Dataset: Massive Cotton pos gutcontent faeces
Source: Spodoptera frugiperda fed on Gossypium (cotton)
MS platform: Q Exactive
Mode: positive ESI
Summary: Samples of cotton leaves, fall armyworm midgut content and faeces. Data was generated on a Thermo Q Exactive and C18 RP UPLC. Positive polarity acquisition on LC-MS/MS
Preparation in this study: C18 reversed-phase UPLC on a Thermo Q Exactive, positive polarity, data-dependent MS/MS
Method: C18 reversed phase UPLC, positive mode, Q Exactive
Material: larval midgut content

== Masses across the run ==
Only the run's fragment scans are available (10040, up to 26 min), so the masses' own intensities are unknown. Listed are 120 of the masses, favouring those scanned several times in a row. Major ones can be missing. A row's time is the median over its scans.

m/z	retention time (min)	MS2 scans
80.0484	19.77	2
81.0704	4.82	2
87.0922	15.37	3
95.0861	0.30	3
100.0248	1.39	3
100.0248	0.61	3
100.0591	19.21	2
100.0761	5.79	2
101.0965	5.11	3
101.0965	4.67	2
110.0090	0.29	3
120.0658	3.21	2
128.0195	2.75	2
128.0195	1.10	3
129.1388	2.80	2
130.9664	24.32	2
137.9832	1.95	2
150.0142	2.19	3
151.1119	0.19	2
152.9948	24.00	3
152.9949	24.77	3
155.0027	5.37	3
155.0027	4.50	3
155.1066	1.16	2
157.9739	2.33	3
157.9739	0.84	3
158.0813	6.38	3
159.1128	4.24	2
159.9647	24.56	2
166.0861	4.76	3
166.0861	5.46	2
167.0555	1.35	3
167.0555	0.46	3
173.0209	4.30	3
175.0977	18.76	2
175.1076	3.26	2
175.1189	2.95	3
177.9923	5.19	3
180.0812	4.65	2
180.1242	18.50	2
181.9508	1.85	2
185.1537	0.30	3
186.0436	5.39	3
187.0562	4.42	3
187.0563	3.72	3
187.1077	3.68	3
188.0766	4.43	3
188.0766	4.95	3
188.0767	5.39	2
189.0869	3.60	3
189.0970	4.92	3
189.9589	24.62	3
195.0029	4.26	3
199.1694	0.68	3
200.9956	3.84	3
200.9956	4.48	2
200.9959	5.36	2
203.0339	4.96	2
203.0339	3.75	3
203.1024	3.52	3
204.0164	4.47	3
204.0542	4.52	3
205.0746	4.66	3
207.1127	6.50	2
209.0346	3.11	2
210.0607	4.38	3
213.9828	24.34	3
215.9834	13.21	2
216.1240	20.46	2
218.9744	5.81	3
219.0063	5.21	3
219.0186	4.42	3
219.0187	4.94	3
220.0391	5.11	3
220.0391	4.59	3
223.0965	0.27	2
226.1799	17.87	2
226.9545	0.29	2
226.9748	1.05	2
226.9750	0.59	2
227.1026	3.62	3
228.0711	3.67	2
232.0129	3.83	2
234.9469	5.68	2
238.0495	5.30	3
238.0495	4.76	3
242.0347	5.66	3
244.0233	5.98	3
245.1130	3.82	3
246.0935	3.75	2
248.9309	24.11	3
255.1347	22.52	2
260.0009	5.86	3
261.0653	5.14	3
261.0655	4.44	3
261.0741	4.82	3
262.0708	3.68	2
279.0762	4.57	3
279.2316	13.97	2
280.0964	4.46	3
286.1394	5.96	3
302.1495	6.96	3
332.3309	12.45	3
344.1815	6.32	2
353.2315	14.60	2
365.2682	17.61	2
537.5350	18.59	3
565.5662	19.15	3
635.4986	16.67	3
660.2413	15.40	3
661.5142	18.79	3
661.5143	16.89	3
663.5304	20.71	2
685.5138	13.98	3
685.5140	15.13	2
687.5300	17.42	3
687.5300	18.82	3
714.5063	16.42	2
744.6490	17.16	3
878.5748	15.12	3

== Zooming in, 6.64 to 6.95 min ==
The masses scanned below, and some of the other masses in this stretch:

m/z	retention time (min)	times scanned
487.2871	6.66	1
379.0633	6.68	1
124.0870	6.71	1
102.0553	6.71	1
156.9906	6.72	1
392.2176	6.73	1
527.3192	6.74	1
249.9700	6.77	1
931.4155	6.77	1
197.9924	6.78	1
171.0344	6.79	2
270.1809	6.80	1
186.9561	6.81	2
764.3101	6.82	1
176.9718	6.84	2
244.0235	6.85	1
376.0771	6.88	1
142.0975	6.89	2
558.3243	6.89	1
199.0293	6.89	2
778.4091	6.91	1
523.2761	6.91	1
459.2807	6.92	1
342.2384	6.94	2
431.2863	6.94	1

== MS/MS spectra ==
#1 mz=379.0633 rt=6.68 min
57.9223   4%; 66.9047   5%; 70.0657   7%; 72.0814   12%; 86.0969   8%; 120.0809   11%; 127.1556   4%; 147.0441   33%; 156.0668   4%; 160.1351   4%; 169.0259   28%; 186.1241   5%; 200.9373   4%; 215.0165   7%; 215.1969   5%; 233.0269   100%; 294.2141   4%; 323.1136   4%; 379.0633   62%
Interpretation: Low-mass fragments fit 120.0809 C8H10N+, 86.0969 C5H12N+, 72.0814 C4H10N+, 70.0657 C4H8N+.

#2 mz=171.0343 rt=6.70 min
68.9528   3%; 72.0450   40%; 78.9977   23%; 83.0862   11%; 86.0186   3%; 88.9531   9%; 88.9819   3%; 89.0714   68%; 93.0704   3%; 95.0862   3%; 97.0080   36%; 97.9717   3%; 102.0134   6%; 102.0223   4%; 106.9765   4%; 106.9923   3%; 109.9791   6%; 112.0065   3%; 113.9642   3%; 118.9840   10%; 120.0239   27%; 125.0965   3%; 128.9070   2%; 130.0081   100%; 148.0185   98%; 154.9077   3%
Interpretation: No confident match or formula.

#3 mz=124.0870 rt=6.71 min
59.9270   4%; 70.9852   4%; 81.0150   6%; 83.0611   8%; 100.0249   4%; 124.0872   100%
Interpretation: Tentative composition C6H10N3+.

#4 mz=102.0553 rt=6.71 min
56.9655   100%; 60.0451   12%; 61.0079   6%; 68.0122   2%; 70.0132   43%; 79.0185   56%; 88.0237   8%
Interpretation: Tentative composition C4H8NO2+. Some main peaks are unassigned, so the spectrum may be mixed.

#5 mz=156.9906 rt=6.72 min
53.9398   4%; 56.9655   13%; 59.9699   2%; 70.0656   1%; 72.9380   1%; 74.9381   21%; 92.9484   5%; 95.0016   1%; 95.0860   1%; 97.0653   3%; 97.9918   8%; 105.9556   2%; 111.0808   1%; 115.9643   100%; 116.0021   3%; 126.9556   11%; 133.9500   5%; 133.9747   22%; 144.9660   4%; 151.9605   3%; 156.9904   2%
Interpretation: Reads as inorganic or metal-containing ion. Confidence 0.80.

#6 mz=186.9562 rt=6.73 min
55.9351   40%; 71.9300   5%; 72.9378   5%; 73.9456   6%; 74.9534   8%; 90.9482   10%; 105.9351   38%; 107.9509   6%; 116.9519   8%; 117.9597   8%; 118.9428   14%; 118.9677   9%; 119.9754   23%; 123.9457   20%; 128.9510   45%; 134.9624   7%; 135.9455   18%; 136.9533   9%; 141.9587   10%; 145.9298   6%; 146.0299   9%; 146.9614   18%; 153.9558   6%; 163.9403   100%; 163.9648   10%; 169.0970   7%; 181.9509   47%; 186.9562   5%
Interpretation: Reads as inorganic or metal-containing ion. Confidence 0.80.

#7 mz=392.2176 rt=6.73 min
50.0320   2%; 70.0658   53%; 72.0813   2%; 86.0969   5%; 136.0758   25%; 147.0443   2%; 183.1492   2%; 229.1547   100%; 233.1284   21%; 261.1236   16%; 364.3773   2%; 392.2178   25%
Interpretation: [M+H]+ of C20H29N3O5; a weak lead is Tyr-Pro-Ile, CCC(C)C(NC(=O)C1CCCN1C(=O)C(N)Cc1ccc(O)cc1)C(=O)O or something close to it. Confidence 0.53.
Possible structures for C20H29N3O5 [M+H]+ (probability): Tyr-Pro-Ile, CCC(C)C(NC(=O)C1CCCN1C(=O)C(N)Cc1ccc(O)cc1)C(=O)O 0.19; Tyr-Pro-Leu, CC(C)CC(NC(=O)C1CCCN1C(=O)C(N)Cc1ccc(O)cc1)C(=O)O 0.18; other 0.63

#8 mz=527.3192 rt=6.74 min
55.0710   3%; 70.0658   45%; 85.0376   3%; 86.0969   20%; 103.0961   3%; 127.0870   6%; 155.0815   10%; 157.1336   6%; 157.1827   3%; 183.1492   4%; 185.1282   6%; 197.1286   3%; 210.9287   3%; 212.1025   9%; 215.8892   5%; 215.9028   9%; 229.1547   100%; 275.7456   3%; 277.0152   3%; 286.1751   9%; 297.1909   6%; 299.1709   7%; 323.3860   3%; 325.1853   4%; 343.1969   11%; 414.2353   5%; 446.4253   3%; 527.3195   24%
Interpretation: Ion C24H43N6O7+, likely [M+H]+ of C24H42N6O7; structure open. Confidence 0.98.

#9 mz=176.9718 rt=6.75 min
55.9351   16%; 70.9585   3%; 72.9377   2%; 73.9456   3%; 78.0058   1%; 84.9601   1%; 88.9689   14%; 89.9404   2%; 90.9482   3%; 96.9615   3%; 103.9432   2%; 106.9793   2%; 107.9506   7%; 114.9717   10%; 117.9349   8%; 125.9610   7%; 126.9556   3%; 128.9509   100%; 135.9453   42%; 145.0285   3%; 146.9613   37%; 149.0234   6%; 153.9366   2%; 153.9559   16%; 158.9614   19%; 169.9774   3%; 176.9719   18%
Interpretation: Reads as inorganic or metal-containing ion. Confidence 0.80.

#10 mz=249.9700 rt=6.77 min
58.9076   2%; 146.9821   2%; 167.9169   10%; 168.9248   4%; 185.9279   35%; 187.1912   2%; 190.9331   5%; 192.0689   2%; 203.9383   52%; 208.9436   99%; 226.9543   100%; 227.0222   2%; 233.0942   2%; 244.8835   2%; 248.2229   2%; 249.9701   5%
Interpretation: Reads as inorganic or metal-containing ion. Confidence 0.80.

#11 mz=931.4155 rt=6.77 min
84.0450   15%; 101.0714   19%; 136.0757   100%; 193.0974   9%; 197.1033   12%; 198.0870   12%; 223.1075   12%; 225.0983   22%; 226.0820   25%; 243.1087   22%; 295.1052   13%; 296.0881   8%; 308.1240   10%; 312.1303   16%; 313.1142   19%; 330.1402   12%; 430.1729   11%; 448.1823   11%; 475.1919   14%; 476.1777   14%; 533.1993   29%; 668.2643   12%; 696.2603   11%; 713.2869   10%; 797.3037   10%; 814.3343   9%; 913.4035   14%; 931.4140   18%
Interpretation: Low-mass fragments fit 101.0714 C4H9N2O+, 84.0450 C4H6NO+.

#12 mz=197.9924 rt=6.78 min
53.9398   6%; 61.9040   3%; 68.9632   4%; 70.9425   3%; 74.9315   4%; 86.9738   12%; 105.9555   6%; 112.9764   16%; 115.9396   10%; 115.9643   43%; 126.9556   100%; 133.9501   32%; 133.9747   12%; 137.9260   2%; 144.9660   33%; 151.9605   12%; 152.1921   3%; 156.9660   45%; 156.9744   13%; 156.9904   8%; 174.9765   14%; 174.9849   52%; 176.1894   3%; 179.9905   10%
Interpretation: Reads as inorganic or metal-containing ion. Confidence 0.80.

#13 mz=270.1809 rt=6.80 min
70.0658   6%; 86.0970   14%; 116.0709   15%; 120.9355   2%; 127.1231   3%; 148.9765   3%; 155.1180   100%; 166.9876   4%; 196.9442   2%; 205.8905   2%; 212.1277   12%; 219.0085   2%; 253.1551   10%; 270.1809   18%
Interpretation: Ion C13H24N3O3+, likely [M+H]+ of C13H23N3O3; structure open. Confidence 0.86.

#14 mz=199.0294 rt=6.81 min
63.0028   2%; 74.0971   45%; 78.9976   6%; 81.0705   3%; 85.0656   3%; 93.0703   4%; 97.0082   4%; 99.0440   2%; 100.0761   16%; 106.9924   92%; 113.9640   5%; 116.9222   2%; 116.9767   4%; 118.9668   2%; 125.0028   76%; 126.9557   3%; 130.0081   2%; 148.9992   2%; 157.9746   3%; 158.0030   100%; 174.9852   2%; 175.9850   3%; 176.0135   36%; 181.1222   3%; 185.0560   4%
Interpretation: No confident match or formula.

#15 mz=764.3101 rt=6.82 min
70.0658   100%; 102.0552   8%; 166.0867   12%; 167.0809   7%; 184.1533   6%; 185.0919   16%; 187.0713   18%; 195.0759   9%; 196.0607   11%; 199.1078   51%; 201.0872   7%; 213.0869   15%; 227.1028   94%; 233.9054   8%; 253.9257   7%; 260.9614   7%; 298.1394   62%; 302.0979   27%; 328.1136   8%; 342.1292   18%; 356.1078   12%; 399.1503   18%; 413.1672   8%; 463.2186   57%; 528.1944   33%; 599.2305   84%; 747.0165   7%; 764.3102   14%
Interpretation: Low-mass fragments fit 102.0552 C4H8NO2+, 70.0658 C4H8N+. Possible markers: 70.0658 (proline immonium).

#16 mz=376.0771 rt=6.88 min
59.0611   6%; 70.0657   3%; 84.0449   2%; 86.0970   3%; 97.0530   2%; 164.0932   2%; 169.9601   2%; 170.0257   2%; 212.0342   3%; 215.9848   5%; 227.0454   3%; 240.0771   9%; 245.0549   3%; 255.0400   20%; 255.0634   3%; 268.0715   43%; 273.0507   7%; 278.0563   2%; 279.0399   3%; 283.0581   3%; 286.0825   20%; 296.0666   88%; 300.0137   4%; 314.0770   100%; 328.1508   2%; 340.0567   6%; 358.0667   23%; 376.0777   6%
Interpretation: Tentative composition C16H14N3O8+. Confidence 0.51.

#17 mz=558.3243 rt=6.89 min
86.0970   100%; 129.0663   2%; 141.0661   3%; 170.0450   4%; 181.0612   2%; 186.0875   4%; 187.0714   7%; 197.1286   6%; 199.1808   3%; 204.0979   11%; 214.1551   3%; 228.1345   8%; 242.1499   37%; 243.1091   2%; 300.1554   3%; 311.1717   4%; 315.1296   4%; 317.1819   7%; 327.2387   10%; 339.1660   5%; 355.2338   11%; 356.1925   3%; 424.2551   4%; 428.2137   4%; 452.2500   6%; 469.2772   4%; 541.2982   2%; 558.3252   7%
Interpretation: Peaks explained: 242.1499 C11H20N3O3+, 86.0970 C5H12N+. Ion C24H44N7O8+, likely [M+H]+ of C24H43N7O8; structure open. Confidence 1.00.

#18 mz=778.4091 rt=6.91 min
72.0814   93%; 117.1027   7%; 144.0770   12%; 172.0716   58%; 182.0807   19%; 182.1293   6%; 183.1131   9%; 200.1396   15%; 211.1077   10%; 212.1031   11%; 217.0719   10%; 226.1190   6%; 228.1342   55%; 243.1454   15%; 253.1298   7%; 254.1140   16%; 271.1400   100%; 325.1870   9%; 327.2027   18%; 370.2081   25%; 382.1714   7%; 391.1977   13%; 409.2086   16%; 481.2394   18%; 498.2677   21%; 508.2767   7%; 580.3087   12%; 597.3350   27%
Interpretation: Low-mass fragments fit 172.0716 C6H10N3O3+, 144.0770 C5H10N3O2+, 117.1027 C5H13N2O+, 72.0814 C4H10N+.

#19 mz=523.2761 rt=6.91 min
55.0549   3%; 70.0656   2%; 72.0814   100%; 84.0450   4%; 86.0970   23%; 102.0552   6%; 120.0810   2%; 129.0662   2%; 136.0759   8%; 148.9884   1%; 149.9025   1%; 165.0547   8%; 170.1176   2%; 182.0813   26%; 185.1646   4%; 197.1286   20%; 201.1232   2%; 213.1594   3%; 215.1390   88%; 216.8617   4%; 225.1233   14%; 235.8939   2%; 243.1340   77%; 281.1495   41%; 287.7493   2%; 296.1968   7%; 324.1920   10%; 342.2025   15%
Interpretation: Ion C25H39N4O8+, likely [M+H]+ of C25H38N4O8; structure open. Confidence 1.00. Class: Polypeptides.

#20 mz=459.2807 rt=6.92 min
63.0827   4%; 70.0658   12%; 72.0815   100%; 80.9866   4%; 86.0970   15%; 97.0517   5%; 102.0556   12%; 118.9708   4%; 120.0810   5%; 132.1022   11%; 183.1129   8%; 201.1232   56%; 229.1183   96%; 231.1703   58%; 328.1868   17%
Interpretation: Assigned product ions: 231.1703 C11H23N2O3+, 229.1183 C10H17N2O4+, 201.1232 C9H17N2O3+, 72.0815 C4H10N+. Ion C21H39N4O7+, likely [M+H]+ of C21H38N4O7; structure open. Confidence 0.99.

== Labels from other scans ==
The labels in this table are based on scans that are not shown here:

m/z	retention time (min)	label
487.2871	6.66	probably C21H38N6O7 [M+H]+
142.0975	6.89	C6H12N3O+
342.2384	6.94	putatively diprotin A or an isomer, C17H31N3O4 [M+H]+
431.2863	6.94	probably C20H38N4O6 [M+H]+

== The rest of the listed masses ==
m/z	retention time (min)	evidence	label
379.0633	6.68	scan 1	unassigned
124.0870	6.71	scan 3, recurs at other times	tentatively C6H10N3+ (perhaps background, or a peak's tail)
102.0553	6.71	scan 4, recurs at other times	tentatively C4H8NO2+ (the spectrum may be mixed) (perhaps background, or a peak's tail)
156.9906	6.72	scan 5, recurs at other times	probably an inorganic or metal-containing ion (perhaps background, or a peak's tail)
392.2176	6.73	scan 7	tentatively Tyr-Pro-Ile or an isomer, C20H29N3O5 [M+H]+
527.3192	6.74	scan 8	probably C24H42N6O7 [M+H]+
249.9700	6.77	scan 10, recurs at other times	probably an inorganic or metal-containing ion (perhaps background, or a peak's tail)
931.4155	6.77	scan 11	unassigned
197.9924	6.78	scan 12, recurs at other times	probably an inorganic or metal-containing ion (perhaps background, or a peak's tail)
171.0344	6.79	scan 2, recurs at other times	unassigned (perhaps background, or a peak's tail)
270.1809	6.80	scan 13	probably C13H23N3O3 [M+H]+
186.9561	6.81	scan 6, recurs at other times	probably an inorganic or metal-containing ion (perhaps background, or a peak's tail)
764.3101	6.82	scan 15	unassigned
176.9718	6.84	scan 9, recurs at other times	probably an inorganic or metal-containing ion (perhaps background, or a peak's tail)
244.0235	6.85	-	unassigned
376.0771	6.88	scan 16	tentatively C16H14N3O8+
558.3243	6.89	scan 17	probably C24H43N7O8 [M+H]+
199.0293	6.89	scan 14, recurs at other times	unassigned (perhaps background, or a peak's tail)
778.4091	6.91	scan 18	unassigned
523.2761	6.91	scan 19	probably C25H38N4O8 [M+H]+
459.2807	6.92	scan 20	probably C21H38N4O7 [M+H]+